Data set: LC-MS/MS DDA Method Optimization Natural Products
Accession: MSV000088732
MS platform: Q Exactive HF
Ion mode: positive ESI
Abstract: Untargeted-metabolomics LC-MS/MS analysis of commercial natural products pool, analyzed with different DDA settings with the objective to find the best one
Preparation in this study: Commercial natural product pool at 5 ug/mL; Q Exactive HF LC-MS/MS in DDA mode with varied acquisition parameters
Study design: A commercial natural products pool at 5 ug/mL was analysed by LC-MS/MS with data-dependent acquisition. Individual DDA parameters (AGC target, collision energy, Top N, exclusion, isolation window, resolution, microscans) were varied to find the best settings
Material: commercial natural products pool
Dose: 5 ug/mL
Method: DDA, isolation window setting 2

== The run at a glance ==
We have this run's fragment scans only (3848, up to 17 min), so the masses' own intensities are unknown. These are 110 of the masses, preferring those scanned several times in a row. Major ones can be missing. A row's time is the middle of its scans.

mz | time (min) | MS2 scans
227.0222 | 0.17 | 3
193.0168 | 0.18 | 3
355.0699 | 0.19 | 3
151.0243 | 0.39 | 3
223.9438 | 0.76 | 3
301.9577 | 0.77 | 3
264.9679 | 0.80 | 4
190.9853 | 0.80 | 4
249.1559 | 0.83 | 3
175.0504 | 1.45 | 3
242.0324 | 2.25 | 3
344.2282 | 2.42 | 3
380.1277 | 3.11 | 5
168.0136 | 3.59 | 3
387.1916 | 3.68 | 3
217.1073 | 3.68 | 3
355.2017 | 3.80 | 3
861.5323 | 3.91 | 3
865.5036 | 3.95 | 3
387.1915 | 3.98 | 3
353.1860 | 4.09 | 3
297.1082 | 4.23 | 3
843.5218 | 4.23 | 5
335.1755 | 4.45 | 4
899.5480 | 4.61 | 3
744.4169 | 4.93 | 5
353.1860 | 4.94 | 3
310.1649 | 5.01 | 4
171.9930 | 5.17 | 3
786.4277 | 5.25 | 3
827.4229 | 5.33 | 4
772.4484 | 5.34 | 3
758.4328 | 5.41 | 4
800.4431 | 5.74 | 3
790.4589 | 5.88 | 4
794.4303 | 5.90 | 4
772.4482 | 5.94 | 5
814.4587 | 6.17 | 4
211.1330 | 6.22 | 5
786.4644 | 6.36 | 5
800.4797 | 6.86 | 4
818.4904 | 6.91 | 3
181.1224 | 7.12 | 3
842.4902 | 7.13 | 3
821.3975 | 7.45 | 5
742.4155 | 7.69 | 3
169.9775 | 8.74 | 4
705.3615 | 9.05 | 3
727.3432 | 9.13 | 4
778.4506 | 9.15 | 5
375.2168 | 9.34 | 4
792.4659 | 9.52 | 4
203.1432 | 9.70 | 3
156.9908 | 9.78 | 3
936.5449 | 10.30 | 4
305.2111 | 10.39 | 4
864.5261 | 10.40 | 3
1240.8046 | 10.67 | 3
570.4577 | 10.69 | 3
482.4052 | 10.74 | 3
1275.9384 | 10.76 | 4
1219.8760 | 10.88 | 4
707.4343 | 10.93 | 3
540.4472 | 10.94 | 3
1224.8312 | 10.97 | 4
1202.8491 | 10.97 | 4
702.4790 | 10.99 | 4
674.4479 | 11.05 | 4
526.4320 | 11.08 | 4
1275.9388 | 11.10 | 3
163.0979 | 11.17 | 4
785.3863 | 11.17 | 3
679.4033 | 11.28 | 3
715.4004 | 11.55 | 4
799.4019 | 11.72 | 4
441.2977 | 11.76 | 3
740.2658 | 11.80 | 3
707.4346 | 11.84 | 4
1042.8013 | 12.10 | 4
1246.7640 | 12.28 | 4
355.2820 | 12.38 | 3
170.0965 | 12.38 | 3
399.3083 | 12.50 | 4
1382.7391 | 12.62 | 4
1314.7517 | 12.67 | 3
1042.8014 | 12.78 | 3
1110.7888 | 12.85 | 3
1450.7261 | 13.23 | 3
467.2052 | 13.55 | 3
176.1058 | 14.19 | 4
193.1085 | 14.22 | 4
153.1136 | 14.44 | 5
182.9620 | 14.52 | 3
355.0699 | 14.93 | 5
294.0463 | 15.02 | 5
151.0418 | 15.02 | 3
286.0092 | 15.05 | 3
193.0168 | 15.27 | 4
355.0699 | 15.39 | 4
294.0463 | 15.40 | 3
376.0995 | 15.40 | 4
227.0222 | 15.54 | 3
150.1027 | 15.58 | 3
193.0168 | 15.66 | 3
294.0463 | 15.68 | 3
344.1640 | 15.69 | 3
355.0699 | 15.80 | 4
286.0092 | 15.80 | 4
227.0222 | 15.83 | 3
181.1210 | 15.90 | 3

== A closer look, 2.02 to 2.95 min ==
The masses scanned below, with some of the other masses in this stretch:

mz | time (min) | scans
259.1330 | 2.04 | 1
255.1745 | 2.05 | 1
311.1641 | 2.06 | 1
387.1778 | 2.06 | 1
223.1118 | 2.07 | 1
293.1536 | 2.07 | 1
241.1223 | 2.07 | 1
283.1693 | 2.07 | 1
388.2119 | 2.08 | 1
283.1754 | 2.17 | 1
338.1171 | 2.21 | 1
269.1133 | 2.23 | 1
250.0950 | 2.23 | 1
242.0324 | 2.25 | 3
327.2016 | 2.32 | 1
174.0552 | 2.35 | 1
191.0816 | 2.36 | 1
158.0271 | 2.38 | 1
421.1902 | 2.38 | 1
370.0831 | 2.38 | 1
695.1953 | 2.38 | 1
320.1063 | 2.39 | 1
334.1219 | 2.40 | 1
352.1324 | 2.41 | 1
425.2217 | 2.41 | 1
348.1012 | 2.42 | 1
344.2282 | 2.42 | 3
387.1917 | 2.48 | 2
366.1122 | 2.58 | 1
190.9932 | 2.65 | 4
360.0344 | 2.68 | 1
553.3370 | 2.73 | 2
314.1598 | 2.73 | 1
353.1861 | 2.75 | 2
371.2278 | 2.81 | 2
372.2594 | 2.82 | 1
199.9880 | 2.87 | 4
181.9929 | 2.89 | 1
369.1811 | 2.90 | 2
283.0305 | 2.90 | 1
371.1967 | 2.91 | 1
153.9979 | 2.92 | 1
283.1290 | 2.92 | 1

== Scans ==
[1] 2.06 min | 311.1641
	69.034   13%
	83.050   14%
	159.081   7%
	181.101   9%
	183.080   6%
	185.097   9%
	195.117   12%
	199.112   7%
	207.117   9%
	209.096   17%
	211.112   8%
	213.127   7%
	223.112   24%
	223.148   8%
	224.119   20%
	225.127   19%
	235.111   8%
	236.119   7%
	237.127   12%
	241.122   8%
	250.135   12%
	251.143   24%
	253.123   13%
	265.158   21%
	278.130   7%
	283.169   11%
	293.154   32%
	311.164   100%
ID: Composition C20H23O3+; not identified further.
Peak assignments: m/z 69.034 C4H5O+ | m/z 83.050 C5H7O+ | m/z 159.081 C11H11O+ | m/z 181.101 C14H13+ | m/z 183.080 C13H11O+ | m/z 185.097 C13H13O+ | m/z 195.117 C15H15+ | m/z 199.112 C14H15O+ | m/z 207.117 C16H15+ | m/z 209.096 C15H13O+ | m/z 211.112 C15H15O+ | m/z 223.112 C16H15O+ | m/z 223.148 C17H19+ | m/z 224.119 C16H16O+• | m/z 225.127 C16H17O+ | m/z 235.111 C17H15O+ | m/z 237.127 C17H17O+ | m/z 241.122 C16H17O2+ | m/z 250.135 C18H18O+• | m/z 251.143 C18H19O+ | m/z 253.123 C17H17O2+ | m/z 265.158 C19H21O+ | m/z 278.130 C19H18O2+• | m/z 283.169 C19H23O2+ | m/z 293.154 C20H21O2+ | m/z 311.164 precursor

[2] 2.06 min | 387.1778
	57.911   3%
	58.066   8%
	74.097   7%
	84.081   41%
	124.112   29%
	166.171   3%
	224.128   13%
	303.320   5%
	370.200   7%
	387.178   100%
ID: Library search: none. No confident formula. Low-mass fragments fit 124.112 C8H14N+, 84.081 C5H10N+, 74.097 C4H12N+. Commonly read as 84.081 (lysine or pipecolate immonium), though other structures fit.

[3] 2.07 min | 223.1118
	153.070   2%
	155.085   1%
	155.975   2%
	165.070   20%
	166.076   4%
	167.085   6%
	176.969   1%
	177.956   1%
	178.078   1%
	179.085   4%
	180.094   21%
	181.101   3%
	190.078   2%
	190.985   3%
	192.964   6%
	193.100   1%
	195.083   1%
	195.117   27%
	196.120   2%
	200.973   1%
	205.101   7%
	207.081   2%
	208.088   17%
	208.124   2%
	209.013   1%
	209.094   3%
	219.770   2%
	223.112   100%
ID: Composition C16H15O+; not identified further.
Peak assignments: m/z 153.070 C12H9+ | m/z 155.085 C12H11+ | m/z 165.070 C13H9+ | m/z 167.085 C13H11+ | m/z 179.085 C14H11+ | m/z 180.094 C14H12+• | m/z 181.101 C14H13+ | m/z 195.117 C15H15+ | m/z 205.101 C16H13+ | m/z 207.081 C15H11O+ | m/z 208.088 C15H12O+• | m/z 223.112 precursor

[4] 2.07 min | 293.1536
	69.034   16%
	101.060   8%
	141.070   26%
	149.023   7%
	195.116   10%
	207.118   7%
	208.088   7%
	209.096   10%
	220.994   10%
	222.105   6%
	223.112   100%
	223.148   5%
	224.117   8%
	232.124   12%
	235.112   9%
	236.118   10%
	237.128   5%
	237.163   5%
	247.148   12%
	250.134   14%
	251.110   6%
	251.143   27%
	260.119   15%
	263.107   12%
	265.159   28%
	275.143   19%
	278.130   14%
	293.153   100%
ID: Composition C20H21O2+; not identified further.
Peak assignments: m/z 69.034 C4H5O+ | m/z 101.060 C5H9O2+ | m/z 141.070 C11H9+ | m/z 195.116 C15H15+ | m/z 209.096 C15H13O+ | m/z 223.112 C16H15O+ | m/z 223.148 C17H19+ | m/z 232.124 C18H16+• | m/z 235.112 C17H15O+ | m/z 237.128 C17H17O+ | m/z 247.148 C19H19+ | m/z 251.143 C18H19O+ | m/z 260.119 C19H16O+• | m/z 263.107 C18H15O2+ | m/z 265.159 C19H21O+ | m/z 275.143 C20H19O+ | m/z 278.130 C19H18O2+• | m/z 293.153 precursor

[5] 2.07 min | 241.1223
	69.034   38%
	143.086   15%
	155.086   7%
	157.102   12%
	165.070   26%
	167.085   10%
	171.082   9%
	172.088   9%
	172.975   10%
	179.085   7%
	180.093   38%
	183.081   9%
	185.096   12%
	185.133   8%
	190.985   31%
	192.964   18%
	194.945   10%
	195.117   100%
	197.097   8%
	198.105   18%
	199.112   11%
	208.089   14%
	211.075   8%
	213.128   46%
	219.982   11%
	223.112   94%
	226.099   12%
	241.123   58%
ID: Composition C16H17O2+; not identified further.
Peak assignments: m/z 69.034 C4H5O+ | m/z 143.086 C11H11+ | m/z 155.086 C12H11+ | m/z 157.102 C12H13+ | m/z 165.070 C13H9+ | m/z 167.085 C13H11+ | m/z 171.082 C12H11O+ | m/z 179.085 C14H11+ | m/z 180.093 C14H12+• | m/z 183.081 C13H11O+ | m/z 185.096 C13H13O+ | m/z 185.133 C14H17+ | m/z 195.117 C15H15+ | m/z 197.097 C14H13O+ | m/z 198.105 C14H14O+• | m/z 199.112 C14H15O+ | m/z 208.089 C15H12O+• | m/z 211.075 C14H11O2+ | m/z 213.128 C15H17O+ | m/z 223.112 C16H15O+ | m/z 226.099 C15H14O2+• | m/z 241.123 precursor

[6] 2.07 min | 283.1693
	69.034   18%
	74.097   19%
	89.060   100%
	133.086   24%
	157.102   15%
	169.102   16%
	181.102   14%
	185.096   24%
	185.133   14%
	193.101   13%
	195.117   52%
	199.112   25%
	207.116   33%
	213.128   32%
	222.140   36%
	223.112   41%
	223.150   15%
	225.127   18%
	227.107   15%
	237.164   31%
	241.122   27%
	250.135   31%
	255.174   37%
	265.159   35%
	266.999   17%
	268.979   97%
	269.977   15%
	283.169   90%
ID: Composition C19H23O2+; not identified further.
Peak assignments: m/z 69.034 C4H5O+ | m/z 157.102 C12H13+ | m/z 169.102 C13H13+ | m/z 181.102 C14H13+ | m/z 185.096 C13H13O+ | m/z 185.133 C14H17+ | m/z 193.101 C15H13+ | m/z 195.117 C15H15+ | m/z 199.112 C14H15O+ | m/z 207.116 C16H15+ | m/z 213.128 C15H17O+ | m/z 222.140 C17H18+• | m/z 223.112 C16H15O+ | m/z 225.127 C16H17O+ | m/z 227.107 C15H15O2+ | m/z 237.164 C18H21+ | m/z 241.122 C16H17O2+ | m/z 250.135 C18H18O+• | m/z 255.174 C18H23O+ | m/z 265.159 C19H21O+ | m/z 283.169 precursor

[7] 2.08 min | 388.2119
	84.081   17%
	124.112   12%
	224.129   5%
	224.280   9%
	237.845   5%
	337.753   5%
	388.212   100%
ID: Tentative composition C22H30NO5+.
Ranked candidates for C22H29NO5 [M+H]+: COc1ccccc1C1OC(=O)CC1C(=O)OCC1CCCN2CCCCC12, p=0.17 | none of these, p=0.83
Peak assignments: m/z 84.081 C5H10N+ | m/z 124.112 C8H14N+ | m/z 224.129 C12H18NO3+ | m/z 388.212 precursor

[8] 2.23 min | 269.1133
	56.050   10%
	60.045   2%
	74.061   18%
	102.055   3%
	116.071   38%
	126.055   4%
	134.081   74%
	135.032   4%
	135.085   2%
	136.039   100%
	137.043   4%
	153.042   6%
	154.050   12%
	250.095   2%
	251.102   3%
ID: C12H17N2O5+; most likely C12H16N2O5 as [M+H]+. No structure assigned. Class: Carboxylic acids and derivatives.
Ranked candidates for C12H16N2O5 [M+H]+: COC(=O)C(NC(=O)c1cccc(N)c1O)C(C)O (in silico), p=0.20 | none of these, p=0.80
Peak assignments: m/z 56.050 C3H6N+ | m/z 74.061 C3H8NO+ | m/z 116.071 C5H10NO2+ | m/z 126.055 C6H8NO2+ | m/z 134.081 C5H12NO3+ | m/z 136.039 C7H6NO2+ | m/z 154.050 C7H8NO3+

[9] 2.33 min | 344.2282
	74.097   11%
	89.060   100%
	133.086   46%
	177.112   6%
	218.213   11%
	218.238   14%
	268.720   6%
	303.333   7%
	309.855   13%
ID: heptaethylene glycol, OCCOCCOCCOCCOCCOCCOCCO; C14H30O8, [M+NH4]+. No standard was run. Class: Organooxygen compounds.
Ranked candidates for C14H30O8 [M+NH4]+: heptaethylene glycol, OCCOCCOCCOCCOCCOCCOCCO, p=0.96 | none of these, p=0.04
Peak assignments: m/z 89.060 C4H9O2+ (*CCOCCO) | m/z 133.086 C6H13O3+ (*CCOCCOCCO) | m/z 177.112 C8H17O4+ (*CCOCCOCCOCCO) | m/z 218.213 C12H28NO2+

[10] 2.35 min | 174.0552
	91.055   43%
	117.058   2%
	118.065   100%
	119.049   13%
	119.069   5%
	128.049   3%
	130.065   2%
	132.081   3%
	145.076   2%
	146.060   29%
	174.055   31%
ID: Composition C10H8NO2+; not identified further.
Peak assignments: m/z 91.055 C7H7+ | m/z 118.065 C8H8N+ | m/z 119.049 C8H7O+ | m/z 146.060 C9H8NO+ | m/z 174.055 precursor

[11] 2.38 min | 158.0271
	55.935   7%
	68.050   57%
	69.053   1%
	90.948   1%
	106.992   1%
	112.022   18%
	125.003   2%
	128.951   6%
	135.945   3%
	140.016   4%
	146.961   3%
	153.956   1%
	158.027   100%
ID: Composition C6H8NO2S+; not identified further. May be an in-source fragment.
Peak assignments: m/z 68.050 C4H6N+ | m/z 112.022 C5H6NS+ | m/z 140.016 C6H6NOS+ | m/z 158.027 precursor

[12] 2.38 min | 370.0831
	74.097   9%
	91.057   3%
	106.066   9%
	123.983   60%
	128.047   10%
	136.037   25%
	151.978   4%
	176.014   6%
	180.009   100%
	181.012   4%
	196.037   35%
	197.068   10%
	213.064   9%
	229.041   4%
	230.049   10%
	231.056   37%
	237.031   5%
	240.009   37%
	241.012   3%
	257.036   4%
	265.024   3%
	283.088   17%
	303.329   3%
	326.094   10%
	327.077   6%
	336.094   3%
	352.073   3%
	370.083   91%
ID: C16H17N3NaO4S+; most likely C16H17N3O4S as [M+Na]+. No structure assigned. Class: Lactams.
Peak assignments: m/z 74.097 C4H12N+ | m/z 106.066 C7H8N+ | m/z 123.983 C3H3NNaOS+ | m/z 128.047 C7H7NNa+ | m/z 136.037 C5H7NNaO2+ | m/z 196.037 C10H7NNaO2+ | m/z 197.068 C10H10N2NaO+ | m/z 213.064 C10H10N2NaO2+ | m/z 230.049 C9H12NO4S+ | m/z 240.009 C11H7NNaO2S+ | m/z 257.036 C11H10N2NaO2S+ | m/z 283.088 C14H16N2NaOS+ | m/z 326.094 C15H17N3NaO2S+ | m/z 370.083 precursor

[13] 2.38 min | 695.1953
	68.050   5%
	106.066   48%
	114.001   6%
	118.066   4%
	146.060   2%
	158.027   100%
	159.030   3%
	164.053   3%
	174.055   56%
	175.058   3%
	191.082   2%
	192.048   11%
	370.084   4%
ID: Composition C32H35N6O8S2+; not identified further. Class: Lactams.
Peak assignments: m/z 68.050 C4H6N+ | m/z 106.066 C7H8N+ | m/z 114.001 C4H4NOS+ | m/z 118.066 C8H8N+ | m/z 158.027 C6H8NO2S+ | m/z 174.055 C10H8NO2+ | m/z 192.048 C10H10NOS+

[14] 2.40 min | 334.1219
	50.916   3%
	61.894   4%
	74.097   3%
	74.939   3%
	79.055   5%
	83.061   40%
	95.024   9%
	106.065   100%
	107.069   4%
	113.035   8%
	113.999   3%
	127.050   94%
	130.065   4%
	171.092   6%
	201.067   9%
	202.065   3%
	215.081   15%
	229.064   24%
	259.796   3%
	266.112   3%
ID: Ion C16H20N3O3S+; neutral C16H19N3O3S, RDBE 9; structure open.
Peak assignments: m/z 79.055 C6H7+ | m/z 83.061 C4H7N2+ | m/z 95.024 C4H3N2O+ | m/z 106.065 C7H8N+ | m/z 113.035 C4H5N2O2+ | m/z 127.050 C5H7N2O2+ | m/z 171.092 C11H11N2+ | m/z 201.067 C11H9N2O2+ | m/z 215.081 C12H11N2O2+ | m/z 229.064 C9H13N2O3S+

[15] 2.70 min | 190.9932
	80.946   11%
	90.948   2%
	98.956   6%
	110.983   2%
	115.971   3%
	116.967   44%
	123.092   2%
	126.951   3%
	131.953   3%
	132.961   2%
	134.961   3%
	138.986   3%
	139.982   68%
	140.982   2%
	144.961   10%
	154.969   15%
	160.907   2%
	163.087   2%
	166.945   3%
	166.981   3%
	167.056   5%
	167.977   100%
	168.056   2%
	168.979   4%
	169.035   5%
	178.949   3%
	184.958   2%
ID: Reads as inorganic or metal-containing ion.

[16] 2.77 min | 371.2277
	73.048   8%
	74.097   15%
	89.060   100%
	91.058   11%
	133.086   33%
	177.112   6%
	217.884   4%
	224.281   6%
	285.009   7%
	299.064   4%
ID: Likely Octaethylene glycol, OCCOCCOCCOCCOCCOCCOCCOCCO (C16H34O9, [M+H]+).
Ranked candidates for C16H34O9 [M+H]+: Octaethylene glycol, OCCOCCOCCOCCOCCOCCOCCOCCO, p=0.76 | none of these, p=0.24
Peak assignments: m/z 89.060 C4H9O2+ (*CCOCCO) | m/z 133.086 C6H13O3+ (*CCOCCOCCO) | m/z 177.112 C8H17O4+ (*CCOCCOCCOCCO)

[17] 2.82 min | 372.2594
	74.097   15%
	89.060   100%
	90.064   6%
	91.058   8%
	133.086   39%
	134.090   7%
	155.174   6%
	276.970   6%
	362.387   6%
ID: Tentative composition C16H38NO8+.
Peak assignments: m/z 89.060 C4H9O2+ | m/z 133.086 C6H13O3+

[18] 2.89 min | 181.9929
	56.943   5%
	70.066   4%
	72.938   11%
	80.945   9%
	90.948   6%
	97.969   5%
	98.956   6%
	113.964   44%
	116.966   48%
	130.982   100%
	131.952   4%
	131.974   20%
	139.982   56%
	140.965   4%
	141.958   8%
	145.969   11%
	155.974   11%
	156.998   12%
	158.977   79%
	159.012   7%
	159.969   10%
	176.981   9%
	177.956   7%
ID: Reads as inorganic or metal-containing ion.

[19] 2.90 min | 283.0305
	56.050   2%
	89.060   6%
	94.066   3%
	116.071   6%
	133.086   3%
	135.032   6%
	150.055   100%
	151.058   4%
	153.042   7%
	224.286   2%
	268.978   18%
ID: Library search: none. No confident formula.

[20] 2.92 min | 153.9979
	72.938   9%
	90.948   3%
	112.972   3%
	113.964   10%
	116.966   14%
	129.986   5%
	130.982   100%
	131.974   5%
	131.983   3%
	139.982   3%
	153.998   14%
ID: Reads as inorganic or metal-containing ion.

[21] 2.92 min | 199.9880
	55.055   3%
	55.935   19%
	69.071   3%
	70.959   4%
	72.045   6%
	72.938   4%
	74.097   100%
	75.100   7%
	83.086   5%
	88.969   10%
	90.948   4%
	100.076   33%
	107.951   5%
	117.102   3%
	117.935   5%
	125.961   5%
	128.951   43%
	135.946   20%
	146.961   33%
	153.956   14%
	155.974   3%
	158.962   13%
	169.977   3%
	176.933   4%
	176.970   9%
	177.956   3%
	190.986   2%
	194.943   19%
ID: Reads as inorganic or metal-containing ion.

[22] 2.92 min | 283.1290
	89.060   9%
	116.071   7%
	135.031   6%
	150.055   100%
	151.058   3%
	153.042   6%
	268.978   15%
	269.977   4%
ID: Tentative composition C13H19N2O5+.
Peak assignments: m/z 89.060 C4H9O2+ | m/z 116.071 C5H10NO2+ | m/z 150.055 C8H8NO2+

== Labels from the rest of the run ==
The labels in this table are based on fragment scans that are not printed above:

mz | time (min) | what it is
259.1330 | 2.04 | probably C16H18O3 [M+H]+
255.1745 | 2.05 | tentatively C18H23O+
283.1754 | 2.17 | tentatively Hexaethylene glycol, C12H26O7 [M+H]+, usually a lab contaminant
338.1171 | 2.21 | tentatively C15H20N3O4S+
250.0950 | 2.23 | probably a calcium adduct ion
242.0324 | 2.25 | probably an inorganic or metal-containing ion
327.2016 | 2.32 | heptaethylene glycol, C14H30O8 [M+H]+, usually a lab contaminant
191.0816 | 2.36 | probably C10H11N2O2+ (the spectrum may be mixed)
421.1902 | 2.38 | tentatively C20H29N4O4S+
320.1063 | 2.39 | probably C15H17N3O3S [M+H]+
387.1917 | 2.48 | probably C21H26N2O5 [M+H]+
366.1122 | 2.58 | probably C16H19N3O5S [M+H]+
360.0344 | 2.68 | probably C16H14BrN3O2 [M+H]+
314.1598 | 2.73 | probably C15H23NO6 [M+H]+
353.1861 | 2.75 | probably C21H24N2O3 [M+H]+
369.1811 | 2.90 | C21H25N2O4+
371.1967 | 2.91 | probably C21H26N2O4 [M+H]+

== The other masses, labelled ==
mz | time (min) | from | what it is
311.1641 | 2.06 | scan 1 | C20H23O3+
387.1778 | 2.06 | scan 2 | unassigned
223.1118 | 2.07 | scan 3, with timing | probably [M+H-2H2O]+ of the molecule that gives 259.1330 (C16H18O3)
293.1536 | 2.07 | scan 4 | C20H21O2+
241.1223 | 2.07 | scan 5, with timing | probably [M+H-H2O]+ of the molecule that gives 259.1330 (C16H18O3)
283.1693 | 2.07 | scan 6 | C19H23O2+
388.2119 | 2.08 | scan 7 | tentatively C22H30NO5+
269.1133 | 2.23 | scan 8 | probably C12H16N2O5 [M+H]+
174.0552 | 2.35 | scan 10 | C10H8NO2+
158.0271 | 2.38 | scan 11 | probably C6H8NO2S+
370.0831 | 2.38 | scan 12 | probably C16H17N3O4S [M+Na]+
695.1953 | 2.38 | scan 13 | C32H35N6O8S2+
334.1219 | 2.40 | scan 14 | C16H20N3O3S+
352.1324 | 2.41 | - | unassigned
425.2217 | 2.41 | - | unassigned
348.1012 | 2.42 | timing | probably [M+H]+ of the molecule that gives 370.0831 (C16H17N3O4S)
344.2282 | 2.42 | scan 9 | heptaethylene glycol, C14H30O8 [M+NH4]+, usually a lab contaminant
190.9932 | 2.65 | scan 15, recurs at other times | probably an inorganic or metal-containing ion (perhaps background, or a peak's tail)
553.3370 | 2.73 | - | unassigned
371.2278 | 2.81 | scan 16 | likely Octaethylene glycol, C16H34O9 [M+H]+, usually a lab contaminant
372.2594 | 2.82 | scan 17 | tentatively C16H38NO8+
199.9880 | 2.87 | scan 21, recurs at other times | probably an inorganic or metal-containing ion (perhaps background, or a peak's tail)
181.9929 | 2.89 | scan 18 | probably an inorganic or metal-containing ion
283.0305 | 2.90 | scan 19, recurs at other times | unassigned (perhaps background, or a peak's tail)
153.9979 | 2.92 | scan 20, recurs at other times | probably an inorganic or metal-containing ion (perhaps background, or a peak's tail)
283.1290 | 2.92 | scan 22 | tentatively C13H19N2O5+

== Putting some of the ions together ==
- At 2.04 min, 3 masses probably come from one molecule, C16H18O3: 259.1330 [M+H]+, 241.1223 [M+H-H2O]+ and 223.1118 [M+H-2H2O]+.
- At 2.38 min, 2 masses probably come from one molecule, C16H17N3O4S: 370.0831 [M+Na]+ and 348.1012 [M+H]+.